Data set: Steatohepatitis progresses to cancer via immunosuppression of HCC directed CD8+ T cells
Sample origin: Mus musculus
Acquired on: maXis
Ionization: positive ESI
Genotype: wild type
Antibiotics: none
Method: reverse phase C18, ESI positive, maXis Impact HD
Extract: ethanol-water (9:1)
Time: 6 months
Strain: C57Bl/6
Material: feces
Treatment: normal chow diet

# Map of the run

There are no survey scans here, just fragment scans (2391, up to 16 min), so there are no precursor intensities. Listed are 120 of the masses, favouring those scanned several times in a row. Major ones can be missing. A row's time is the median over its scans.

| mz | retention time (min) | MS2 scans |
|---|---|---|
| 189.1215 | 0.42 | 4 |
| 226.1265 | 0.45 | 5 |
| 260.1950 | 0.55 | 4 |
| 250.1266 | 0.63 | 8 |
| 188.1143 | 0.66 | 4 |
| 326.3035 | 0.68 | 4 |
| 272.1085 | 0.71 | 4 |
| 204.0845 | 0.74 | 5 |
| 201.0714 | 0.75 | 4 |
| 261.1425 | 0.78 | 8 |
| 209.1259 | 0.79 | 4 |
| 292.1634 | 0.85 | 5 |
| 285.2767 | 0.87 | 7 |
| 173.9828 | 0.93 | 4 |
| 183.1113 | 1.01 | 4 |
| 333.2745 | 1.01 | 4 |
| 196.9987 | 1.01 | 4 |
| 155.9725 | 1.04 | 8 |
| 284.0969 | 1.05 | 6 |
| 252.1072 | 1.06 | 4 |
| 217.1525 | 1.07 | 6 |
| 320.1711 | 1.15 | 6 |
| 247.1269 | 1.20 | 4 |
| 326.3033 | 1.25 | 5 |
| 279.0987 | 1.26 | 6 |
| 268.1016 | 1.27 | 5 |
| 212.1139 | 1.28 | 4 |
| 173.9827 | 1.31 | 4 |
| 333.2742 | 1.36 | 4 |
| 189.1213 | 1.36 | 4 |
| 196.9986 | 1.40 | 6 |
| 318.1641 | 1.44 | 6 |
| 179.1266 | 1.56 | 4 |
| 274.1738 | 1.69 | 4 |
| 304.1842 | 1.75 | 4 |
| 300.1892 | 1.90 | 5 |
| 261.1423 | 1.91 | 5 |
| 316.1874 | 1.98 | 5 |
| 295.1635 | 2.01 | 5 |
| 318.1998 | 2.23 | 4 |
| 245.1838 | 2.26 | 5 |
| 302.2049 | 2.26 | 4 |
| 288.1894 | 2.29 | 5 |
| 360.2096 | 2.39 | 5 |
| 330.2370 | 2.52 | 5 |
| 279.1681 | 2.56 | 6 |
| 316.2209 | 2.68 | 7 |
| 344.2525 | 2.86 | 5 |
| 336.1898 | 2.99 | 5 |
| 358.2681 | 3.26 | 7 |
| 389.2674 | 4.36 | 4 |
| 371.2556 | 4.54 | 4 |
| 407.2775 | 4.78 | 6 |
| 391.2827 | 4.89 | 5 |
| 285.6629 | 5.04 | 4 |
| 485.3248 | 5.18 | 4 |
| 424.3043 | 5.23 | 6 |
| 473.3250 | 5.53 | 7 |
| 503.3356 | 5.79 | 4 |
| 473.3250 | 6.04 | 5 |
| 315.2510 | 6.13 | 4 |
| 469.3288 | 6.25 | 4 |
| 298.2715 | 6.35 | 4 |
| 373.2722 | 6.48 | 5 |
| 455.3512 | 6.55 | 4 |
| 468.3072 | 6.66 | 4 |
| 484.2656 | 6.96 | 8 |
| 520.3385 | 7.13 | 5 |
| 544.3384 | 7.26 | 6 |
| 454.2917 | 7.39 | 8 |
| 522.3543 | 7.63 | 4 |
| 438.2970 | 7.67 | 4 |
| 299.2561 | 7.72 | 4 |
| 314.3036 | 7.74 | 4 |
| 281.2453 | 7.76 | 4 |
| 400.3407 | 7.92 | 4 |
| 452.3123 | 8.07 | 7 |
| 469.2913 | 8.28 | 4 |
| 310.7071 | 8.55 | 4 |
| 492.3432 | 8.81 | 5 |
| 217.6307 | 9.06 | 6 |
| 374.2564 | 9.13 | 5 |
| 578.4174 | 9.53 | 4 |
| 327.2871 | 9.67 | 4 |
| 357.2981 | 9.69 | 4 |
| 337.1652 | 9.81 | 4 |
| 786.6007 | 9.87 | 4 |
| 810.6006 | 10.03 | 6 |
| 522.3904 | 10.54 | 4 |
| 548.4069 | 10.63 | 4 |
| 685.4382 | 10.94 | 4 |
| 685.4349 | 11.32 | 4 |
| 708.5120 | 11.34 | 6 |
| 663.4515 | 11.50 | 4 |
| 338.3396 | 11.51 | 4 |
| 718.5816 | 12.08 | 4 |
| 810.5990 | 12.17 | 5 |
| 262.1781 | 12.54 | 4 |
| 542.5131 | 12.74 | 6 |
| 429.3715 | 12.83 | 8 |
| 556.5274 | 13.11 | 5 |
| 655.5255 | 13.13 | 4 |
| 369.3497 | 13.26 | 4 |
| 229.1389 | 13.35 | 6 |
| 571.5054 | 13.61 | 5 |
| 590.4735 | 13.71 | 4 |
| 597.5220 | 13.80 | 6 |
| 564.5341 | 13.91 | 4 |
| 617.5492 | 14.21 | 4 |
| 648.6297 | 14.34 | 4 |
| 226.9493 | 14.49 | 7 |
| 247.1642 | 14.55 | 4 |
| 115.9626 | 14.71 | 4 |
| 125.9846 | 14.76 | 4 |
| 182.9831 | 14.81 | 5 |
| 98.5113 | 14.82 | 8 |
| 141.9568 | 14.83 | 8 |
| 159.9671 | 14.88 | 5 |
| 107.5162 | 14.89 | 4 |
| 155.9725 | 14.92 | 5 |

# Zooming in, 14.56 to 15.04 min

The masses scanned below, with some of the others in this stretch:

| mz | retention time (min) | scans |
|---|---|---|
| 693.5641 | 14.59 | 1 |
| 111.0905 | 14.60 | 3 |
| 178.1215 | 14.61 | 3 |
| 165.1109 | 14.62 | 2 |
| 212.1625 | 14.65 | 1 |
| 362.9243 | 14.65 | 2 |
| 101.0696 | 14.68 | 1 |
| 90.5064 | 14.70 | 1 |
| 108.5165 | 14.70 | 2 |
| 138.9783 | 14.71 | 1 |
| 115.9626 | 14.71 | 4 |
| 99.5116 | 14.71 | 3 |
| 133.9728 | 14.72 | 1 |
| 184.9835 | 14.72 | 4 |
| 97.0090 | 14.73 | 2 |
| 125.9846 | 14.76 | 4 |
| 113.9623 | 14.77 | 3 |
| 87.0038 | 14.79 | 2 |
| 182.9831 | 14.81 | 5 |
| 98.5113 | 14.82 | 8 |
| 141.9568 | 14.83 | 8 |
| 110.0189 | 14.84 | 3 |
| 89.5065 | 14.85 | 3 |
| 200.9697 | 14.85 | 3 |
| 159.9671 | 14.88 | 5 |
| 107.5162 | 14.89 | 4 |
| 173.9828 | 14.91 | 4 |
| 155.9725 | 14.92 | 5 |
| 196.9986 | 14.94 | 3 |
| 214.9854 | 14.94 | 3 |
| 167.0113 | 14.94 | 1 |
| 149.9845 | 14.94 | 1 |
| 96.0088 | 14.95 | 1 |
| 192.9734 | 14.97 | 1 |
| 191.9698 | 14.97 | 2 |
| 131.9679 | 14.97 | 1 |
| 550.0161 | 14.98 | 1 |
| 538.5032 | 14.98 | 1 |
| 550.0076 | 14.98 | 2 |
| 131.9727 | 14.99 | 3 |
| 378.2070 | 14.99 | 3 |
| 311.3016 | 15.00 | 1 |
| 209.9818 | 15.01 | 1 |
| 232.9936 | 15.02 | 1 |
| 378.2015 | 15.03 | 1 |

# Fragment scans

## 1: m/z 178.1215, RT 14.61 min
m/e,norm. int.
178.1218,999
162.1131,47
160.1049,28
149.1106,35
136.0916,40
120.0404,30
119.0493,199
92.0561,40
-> Tentative composition C11H16NO+.

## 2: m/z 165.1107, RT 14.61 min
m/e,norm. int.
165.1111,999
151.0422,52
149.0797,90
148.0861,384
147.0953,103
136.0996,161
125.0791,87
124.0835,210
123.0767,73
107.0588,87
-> Tentative composition C8H13N4+.
Assigned peaks:
- 107.0588: C6H7N2+ loss of C2H6N2
- 148.0861: C8H10N3+ loss of NH3
- 149.0797: C7H9N4+ loss of CH4
- 165.1111: C8H13N4+ (precursor)

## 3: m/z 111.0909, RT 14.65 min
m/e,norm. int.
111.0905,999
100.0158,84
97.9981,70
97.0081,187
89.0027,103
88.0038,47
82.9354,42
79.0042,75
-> Tentative composition C6H11N2+.

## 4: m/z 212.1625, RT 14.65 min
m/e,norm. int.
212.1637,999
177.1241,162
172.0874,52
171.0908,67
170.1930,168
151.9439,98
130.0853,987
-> Ion C12H22NO2+, likely [M+H]+ of C12H21NO2; structure open.
Assigned peaks:
- 130.0853: C6H12NO2+ loss of C6H10
- 177.1241: C12H17O+ loss of H2O + NH3
- 212.1637: C12H22NO2+ (precursor)
Candidates for C12H21NO2 [M+H]+, with the chance of each:
- 1-(cyclohexylamino)cyclopentane-1-carboxylic acid, O=C(O)C1(NC2CCCCC2)CCCC1 10%
- other 90%

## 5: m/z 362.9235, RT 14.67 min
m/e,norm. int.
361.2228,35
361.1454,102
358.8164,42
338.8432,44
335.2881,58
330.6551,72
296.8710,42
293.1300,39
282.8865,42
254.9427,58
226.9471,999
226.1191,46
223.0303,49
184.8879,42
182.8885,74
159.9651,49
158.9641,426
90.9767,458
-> Reads as salt cluster ion.

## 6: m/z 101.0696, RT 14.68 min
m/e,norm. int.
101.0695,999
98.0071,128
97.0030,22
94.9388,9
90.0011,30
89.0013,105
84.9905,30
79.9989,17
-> Tentative composition C4H9N2O+. This scan alone may not settle the call.

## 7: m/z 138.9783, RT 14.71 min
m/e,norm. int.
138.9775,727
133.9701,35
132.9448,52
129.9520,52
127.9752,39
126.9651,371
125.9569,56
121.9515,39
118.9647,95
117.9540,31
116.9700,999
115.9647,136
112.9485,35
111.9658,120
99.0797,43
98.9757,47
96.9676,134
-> Reads as inorganic or metal-containing ion.

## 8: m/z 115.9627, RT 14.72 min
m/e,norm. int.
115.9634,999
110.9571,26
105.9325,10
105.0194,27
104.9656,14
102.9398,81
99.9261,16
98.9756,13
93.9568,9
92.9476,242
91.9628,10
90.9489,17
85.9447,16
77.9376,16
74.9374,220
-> Reads as inorganic or metal-containing ion.

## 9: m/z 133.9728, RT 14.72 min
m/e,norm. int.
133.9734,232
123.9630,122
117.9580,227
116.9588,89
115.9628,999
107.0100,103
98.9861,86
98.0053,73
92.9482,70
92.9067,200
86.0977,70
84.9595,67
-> Reads as inorganic or metal-containing ion.

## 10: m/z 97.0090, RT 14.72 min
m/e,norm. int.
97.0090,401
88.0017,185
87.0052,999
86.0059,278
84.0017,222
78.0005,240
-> Tentative composition C2H3F2O2+. Much of the strong signal is not assigned to this ion.

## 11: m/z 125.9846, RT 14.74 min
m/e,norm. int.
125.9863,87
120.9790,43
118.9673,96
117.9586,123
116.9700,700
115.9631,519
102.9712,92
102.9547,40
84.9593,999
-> Reads as inorganic or metal-containing ion.

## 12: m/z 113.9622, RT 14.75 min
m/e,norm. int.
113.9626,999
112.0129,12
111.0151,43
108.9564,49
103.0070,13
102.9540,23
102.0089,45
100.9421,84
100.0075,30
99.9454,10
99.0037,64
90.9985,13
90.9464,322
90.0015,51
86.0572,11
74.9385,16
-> Reads as inorganic or metal-containing ion.

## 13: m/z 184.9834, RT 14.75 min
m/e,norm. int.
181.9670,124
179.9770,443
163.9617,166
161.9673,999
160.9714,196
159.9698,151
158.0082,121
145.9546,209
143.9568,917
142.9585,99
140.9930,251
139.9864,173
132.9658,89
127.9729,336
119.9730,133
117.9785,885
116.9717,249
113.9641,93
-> Reads as inorganic or metal-containing ion.

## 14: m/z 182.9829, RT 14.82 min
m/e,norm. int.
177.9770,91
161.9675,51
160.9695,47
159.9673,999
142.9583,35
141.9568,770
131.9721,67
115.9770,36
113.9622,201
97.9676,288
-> Reads as inorganic or metal-containing ion.

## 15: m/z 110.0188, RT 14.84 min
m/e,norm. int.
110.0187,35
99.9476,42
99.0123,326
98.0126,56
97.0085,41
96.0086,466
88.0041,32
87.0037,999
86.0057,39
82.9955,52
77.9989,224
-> Reads as inorganic or metal-containing ion.

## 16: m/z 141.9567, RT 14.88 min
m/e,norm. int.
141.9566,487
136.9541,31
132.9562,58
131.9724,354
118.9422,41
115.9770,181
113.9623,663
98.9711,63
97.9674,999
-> Reads as inorganic or metal-containing ion.

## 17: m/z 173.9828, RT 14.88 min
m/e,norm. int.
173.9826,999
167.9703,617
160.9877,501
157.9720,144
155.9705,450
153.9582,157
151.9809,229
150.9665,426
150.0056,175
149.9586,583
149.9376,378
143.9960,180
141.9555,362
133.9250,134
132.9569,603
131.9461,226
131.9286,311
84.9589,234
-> Reads as inorganic or metal-containing ion.

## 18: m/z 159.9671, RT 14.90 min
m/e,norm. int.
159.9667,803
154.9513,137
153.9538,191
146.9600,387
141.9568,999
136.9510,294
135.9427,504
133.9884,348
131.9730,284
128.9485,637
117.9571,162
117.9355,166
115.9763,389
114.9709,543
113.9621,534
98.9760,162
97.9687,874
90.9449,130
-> Reads as inorganic or metal-containing ion.

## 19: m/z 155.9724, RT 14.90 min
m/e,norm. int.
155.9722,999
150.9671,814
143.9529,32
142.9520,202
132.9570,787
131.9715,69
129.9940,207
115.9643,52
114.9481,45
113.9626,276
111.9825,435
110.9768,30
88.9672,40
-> Reads as inorganic or metal-containing ion.

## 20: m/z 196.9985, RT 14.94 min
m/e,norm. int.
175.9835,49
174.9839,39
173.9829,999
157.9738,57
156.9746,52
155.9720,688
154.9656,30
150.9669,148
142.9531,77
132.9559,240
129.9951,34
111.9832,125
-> Reads as inorganic or metal-containing ion.

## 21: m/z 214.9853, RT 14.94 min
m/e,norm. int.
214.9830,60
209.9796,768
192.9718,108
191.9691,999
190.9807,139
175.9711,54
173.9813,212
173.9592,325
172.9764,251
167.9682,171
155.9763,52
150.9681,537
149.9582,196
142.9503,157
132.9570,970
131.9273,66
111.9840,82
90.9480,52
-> Reads as inorganic or metal-containing ion.

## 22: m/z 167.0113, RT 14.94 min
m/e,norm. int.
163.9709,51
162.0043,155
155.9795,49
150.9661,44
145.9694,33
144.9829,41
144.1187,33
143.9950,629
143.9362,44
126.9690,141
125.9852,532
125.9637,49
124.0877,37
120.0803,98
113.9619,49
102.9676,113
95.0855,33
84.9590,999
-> Reads as calcium adduct ion (CaC5H7N2O2+). This scan alone may not settle the call.

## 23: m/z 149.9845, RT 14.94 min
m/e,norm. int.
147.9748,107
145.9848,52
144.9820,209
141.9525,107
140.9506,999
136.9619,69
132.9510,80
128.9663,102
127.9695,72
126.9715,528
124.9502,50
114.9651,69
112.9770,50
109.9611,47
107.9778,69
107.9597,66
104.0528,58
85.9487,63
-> Reads as inorganic or metal-containing ion.

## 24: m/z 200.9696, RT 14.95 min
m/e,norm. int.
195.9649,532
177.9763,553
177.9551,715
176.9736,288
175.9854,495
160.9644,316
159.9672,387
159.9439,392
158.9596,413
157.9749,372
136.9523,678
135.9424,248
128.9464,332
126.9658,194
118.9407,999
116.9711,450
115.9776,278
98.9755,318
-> Reads as inorganic or metal-containing ion.

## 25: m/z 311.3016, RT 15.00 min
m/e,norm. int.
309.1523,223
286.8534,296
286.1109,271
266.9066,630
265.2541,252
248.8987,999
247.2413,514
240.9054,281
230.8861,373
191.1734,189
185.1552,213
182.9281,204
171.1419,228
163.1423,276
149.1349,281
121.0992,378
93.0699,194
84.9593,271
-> Small ions: 93.0699 C7H9+. No confident formula. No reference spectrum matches.

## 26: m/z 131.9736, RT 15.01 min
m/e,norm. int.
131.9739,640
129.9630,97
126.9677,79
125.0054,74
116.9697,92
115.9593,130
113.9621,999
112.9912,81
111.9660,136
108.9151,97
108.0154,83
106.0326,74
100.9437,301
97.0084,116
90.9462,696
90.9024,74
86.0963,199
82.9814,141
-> Reads as inorganic or metal-containing ion.

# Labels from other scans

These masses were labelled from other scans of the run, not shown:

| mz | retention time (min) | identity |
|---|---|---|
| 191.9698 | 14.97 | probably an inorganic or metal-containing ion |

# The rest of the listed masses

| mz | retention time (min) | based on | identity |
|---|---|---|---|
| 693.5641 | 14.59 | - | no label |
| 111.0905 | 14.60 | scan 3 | tentatively C6H11N2+ |
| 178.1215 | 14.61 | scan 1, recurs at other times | tentatively C11H16NO+ (perhaps background, or a peak's tail) |
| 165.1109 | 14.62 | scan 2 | tentatively C8H13N4+ |
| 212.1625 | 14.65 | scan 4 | probably C12H21NO2 [M+H]+ |
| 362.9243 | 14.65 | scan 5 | probably a salt cluster ion |
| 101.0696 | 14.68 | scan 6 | tentatively C4H9N2O+ |
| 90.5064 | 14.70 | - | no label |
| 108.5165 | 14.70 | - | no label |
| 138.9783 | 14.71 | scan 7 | probably an inorganic or metal-containing ion |
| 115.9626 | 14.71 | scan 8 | probably an inorganic or metal-containing ion |
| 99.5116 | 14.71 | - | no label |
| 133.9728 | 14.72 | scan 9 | probably an inorganic or metal-containing ion |
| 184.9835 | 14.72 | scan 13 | probably an inorganic or metal-containing ion |
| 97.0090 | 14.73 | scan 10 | tentatively C2H3F2O2+ (the spectrum may be mixed) |
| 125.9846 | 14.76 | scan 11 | probably an inorganic or metal-containing ion |
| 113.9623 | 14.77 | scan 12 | probably an inorganic or metal-containing ion |
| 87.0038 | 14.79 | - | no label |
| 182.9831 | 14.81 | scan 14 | probably an inorganic or metal-containing ion |
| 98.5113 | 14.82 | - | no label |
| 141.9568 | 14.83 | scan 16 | probably an inorganic or metal-containing ion |
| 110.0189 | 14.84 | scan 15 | probably an inorganic or metal-containing ion |
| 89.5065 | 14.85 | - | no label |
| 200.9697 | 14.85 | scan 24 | probably an inorganic or metal-containing ion |
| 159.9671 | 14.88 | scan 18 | probably an inorganic or metal-containing ion |
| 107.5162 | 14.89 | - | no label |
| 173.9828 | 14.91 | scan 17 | probably an inorganic or metal-containing ion |
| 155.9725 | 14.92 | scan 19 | probably an inorganic or metal-containing ion |
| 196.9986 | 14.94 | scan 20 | probably an inorganic or metal-containing ion |
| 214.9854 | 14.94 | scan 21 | probably an inorganic or metal-containing ion |
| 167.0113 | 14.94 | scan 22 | probably a calcium adduct ion |
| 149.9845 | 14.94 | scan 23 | probably an inorganic or metal-containing ion |
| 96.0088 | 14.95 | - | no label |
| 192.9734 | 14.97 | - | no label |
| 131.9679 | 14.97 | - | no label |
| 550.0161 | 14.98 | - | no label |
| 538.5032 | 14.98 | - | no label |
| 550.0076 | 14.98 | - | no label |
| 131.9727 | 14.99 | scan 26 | probably an inorganic or metal-containing ion |
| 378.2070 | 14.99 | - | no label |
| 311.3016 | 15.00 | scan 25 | no label |
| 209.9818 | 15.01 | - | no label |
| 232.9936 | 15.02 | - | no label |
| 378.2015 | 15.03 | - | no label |